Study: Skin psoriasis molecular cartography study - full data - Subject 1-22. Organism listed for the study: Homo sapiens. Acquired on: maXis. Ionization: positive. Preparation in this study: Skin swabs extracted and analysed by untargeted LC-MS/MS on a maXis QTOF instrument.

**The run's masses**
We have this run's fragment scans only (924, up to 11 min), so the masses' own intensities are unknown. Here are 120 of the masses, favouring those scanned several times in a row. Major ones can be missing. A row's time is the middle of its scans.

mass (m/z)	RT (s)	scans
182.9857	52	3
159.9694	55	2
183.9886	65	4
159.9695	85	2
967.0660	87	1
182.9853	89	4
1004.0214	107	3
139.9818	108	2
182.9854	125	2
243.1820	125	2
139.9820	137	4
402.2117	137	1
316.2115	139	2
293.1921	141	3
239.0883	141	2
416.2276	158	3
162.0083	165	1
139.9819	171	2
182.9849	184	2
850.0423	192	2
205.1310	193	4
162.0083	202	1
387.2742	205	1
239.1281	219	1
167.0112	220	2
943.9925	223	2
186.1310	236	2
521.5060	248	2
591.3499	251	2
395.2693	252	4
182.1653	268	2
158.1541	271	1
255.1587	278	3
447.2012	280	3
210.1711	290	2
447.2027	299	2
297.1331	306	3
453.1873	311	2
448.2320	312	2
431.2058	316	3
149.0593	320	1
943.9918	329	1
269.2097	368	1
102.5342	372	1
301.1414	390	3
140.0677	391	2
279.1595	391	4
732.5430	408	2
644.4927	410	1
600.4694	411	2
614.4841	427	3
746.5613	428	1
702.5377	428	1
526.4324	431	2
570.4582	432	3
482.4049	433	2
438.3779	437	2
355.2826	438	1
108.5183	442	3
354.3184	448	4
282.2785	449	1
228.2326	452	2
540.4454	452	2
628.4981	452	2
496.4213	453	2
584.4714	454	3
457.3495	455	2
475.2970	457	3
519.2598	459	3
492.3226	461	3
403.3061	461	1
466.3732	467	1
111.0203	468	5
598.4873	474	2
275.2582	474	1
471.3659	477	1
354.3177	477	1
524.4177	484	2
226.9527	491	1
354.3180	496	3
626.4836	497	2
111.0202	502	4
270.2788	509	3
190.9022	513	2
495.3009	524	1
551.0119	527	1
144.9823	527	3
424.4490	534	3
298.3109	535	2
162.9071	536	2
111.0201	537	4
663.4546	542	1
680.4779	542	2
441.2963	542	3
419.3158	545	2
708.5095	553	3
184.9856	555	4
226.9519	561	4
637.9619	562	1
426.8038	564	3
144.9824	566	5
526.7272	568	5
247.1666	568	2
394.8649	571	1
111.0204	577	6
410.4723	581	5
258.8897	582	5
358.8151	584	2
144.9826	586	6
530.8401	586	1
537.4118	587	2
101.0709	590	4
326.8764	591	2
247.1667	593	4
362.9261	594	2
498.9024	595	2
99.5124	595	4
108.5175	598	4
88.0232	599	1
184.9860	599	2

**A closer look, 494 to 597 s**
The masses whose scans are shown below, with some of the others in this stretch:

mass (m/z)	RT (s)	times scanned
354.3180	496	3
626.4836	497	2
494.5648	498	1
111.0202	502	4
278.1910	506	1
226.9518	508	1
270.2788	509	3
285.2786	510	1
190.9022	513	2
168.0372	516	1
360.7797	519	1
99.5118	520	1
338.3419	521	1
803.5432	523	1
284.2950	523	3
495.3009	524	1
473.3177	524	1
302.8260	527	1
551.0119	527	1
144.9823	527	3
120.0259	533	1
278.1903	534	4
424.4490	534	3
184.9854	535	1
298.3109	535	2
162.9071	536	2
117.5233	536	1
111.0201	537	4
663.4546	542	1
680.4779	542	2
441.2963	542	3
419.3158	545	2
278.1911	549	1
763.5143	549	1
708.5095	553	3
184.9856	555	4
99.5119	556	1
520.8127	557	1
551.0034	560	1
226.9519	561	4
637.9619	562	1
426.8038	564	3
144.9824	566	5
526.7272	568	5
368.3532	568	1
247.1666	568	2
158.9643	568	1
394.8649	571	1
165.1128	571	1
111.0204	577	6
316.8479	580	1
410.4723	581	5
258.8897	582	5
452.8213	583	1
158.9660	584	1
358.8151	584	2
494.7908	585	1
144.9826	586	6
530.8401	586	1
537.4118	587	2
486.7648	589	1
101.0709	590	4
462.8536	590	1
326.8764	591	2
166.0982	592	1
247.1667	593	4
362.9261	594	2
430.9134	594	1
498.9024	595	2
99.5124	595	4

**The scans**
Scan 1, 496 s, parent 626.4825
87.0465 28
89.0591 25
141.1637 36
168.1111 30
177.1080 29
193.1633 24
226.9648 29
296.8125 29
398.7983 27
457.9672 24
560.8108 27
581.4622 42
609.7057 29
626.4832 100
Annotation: Losses from the precursor: CH3NO to 581.4622.

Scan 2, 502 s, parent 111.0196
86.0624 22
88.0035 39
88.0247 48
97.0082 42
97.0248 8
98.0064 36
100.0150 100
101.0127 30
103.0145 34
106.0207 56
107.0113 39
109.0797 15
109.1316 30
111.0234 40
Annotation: Ion formula probably C2H8O3P+. This scan alone may not settle the call. Much of the strong signal is not assigned to this ion.

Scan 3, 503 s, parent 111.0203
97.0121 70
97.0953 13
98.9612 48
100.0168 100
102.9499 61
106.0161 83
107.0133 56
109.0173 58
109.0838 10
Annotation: Ion formula probably C2H8O3P+. Much of the strong signal is not assigned to this ion.

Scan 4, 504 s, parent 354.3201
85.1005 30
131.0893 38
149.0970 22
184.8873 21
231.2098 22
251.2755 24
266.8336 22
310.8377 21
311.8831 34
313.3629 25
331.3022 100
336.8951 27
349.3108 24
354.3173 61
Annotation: No confident match or formula.

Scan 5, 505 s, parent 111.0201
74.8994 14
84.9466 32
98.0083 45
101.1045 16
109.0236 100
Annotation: Ion formula probably C2H8O3P+. This scan alone may not settle the call. Much of the strong signal is not assigned to this ion.

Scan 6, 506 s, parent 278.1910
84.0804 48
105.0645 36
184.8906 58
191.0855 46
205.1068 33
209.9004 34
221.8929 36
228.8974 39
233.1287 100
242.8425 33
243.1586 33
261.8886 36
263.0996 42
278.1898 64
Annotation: No confident match or formula.

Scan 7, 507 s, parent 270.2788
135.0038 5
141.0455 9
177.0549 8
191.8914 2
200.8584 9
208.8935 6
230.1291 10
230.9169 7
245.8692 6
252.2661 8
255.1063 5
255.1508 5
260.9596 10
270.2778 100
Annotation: Ion formula probably C17H36NO+. This scan alone may not settle the call.

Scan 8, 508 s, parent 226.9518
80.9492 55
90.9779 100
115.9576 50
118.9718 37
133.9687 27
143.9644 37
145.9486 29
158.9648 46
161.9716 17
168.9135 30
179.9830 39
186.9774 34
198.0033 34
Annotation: Likely salt cluster ion. This scan alone may not settle the call.

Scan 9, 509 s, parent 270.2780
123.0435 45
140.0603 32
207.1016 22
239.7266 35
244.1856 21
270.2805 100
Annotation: Ion formula probably C17H36NO+. This scan alone may not settle the call. Much of the strong signal is not assigned to this ion.

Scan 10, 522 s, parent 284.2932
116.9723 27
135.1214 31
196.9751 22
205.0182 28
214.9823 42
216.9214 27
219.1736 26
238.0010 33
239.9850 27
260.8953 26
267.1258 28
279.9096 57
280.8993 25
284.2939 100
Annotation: Composition C18H38NO+; not identified further. This scan alone may not settle the call. Much of the strong signal is not assigned to this ion.

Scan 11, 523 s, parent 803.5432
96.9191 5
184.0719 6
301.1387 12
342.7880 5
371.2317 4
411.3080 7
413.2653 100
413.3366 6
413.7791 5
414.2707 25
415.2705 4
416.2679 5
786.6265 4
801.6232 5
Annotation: Composition C48H76NaO8+; not identified further.

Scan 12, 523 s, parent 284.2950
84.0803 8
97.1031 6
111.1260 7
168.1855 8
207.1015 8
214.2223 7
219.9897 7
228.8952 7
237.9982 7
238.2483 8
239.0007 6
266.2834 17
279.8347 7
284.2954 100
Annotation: Losses from the precursor: H2O to 266.2834. Composition C18H38NO+; not identified further.

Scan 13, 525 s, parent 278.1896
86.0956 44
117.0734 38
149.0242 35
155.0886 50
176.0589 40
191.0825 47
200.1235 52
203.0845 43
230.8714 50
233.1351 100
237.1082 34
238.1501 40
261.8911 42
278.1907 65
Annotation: Composition C20H24N+; not identified further. Much of the strong signal is not assigned to this ion.

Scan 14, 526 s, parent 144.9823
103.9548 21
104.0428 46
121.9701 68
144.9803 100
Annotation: Likely inorganic or metal-containing ion.

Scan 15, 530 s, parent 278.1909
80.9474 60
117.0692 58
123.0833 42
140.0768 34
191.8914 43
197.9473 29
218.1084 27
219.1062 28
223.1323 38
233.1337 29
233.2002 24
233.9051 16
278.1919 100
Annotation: Losses from the precursor: C2H7N to 233.1337. Ion formula probably C20H24N+. This scan alone may not settle the call. Much of the strong signal is not assigned to this ion.

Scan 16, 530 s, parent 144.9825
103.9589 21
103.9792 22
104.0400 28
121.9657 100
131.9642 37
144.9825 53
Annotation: Ion formula probably C5H2N2NaS+. This scan alone may not settle the call. Much of the strong signal is not assigned to this ion.

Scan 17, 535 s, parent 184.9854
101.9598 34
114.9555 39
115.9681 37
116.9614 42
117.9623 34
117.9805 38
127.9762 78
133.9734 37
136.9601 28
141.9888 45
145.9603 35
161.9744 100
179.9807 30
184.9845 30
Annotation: Likely inorganic or metal-containing ion. This scan alone may not settle the call.

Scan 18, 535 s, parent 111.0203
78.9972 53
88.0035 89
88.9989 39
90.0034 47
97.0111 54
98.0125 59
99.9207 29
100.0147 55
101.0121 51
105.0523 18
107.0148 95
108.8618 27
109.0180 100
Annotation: Ion formula probably C2H8O3P+. This scan alone may not settle the call. Much of the strong signal is not assigned to this ion.

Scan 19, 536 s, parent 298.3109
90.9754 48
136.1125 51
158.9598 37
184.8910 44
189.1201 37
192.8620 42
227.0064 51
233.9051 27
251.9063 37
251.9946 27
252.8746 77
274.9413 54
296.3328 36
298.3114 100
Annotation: Ion formula probably C19H40NO+. Much of the strong signal is not assigned to this ion.

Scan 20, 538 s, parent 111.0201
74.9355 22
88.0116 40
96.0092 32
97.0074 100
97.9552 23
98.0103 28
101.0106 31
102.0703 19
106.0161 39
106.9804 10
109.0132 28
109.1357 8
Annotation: Ion formula probably C2H8O3P+. This scan alone may not settle the call. Much of the strong signal is not assigned to this ion.

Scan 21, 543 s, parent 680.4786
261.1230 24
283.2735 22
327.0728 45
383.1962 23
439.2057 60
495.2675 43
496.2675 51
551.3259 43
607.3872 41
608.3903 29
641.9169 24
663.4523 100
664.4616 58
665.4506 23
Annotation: Losses from the precursor: NH3 to 663.4523. Peaks explained: 663.4523 C42H64O4P+, 608.3903 C37H55NO4P+, 607.3872 C38H56O4P+, 551.3259 C34H48O4P+, 495.2675 C30H40O4P+, 439.2057 C26H32O4P+. Ion formula probably C42H67NO4P+.

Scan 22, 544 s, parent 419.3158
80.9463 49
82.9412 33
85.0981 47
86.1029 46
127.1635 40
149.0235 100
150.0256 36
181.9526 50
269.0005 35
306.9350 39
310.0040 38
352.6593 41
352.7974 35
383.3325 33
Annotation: Ion formula probably C26H43O4+. Much of the strong signal is not assigned to this ion.

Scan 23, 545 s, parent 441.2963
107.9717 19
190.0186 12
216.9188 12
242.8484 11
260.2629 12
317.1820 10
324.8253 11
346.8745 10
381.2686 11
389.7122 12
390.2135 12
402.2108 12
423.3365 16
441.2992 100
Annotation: Ion formula probably C26H42NaO4+. This ion alone may not settle the call. Much of the strong signal is not assigned to this ion.

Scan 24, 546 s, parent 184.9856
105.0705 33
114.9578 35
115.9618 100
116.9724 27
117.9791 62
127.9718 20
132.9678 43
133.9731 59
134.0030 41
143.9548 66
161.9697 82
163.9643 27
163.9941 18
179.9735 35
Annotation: Likely inorganic or metal-containing ion.

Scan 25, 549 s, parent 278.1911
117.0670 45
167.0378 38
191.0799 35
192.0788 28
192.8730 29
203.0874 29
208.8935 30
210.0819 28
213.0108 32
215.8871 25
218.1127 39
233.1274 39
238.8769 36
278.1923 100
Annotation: Ion formula probably C20H24N+. This scan alone may not settle the call. Much of the strong signal is not assigned to this ion.

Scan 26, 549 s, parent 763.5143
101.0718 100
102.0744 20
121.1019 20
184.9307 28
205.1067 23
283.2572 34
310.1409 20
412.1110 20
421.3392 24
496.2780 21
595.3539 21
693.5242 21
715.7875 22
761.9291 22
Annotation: Unassigned.

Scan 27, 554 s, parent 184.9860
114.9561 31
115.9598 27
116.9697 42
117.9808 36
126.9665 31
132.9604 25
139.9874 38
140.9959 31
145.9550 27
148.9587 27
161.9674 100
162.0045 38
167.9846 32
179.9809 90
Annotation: Likely inorganic or metal-containing ion. This scan alone may not settle the call.

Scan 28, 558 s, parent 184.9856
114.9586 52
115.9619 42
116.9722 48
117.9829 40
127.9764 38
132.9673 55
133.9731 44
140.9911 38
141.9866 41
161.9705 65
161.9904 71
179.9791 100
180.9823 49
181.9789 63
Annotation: Likely inorganic or metal-containing ion. This scan alone may not settle the call.

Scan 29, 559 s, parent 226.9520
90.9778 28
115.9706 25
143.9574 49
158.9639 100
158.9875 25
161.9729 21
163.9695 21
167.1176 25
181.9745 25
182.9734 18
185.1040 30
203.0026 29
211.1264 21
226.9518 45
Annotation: Likely salt cluster ion. This scan alone may not settle the call.

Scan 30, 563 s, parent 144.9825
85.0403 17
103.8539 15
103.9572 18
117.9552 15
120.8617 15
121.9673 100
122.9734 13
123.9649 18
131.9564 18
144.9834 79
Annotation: Likely inorganic or metal-containing ion.

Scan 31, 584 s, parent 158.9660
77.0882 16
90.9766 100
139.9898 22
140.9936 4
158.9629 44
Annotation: Likely salt cluster ion.

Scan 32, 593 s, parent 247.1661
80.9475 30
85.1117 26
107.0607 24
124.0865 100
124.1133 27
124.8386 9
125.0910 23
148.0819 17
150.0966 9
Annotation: Assigned ions: 124.0865 C6H10N3+, 107.0607 C6H7N2+. Composition C12H19N6+; not identified further.

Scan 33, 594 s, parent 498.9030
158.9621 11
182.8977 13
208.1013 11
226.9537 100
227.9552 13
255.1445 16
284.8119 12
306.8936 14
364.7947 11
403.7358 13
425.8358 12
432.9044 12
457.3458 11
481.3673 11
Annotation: Ion formula probably C19H17Br2O2S2+.

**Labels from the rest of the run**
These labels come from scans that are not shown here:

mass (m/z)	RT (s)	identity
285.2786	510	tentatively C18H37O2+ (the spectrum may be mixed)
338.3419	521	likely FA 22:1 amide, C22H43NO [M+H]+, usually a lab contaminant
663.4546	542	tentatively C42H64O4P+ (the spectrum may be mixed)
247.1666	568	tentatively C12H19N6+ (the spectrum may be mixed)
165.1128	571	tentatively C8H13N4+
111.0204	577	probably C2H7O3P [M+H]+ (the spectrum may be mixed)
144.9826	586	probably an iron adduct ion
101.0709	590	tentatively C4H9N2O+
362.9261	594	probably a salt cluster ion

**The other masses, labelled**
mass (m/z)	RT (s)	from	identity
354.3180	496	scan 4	unknown
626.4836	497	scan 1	unknown
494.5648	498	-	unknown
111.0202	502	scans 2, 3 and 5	tentatively C2H8O3P+ (the spectrum may be mixed)
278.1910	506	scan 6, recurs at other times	unknown (perhaps background, or a peak's tail)
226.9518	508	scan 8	probably a salt cluster ion
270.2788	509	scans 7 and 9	tentatively C17H36NO+
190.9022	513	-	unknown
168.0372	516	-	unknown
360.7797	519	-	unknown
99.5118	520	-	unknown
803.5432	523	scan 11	C48H76NaO8+
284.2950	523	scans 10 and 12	probably C18H38NO+ (the spectrum may be mixed)
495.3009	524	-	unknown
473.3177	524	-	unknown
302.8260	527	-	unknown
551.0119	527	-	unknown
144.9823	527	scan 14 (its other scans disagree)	probably an inorganic or metal-containing ion
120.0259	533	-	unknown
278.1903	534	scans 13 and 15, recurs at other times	probably C20H24N+ (the spectrum may be mixed) (perhaps background, or a peak's tail)
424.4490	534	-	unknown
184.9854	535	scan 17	probably an inorganic or metal-containing ion
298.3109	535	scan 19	tentatively C19H40NO+ (the spectrum may be mixed)
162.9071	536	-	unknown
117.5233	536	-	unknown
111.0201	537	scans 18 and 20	tentatively C2H8O3P+ (the spectrum may be mixed)
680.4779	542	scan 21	tentatively C42H67NO4P+
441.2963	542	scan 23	tentatively C26H42NaO4+ (the spectrum may be mixed)
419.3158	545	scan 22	tentatively C26H43O4+ (the spectrum may be mixed)
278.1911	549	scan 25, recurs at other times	tentatively C20H24N+ (the spectrum may be mixed) (perhaps background, or a peak's tail)
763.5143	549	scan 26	unknown
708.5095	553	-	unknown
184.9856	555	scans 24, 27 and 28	probably an inorganic or metal-containing ion
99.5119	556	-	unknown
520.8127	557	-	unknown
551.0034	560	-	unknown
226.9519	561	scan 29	probably a salt cluster ion
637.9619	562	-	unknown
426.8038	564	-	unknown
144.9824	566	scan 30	probably an inorganic or metal-containing ion
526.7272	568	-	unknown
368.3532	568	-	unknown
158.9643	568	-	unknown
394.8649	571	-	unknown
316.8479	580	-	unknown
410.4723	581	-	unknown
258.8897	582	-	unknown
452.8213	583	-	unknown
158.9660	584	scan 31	probably a salt cluster ion
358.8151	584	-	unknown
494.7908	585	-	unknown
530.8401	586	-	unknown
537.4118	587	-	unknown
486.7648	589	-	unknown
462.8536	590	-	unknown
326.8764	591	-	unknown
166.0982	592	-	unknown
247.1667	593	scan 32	C12H19N6+
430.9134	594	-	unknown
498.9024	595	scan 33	tentatively C19H17Br2O2S2+
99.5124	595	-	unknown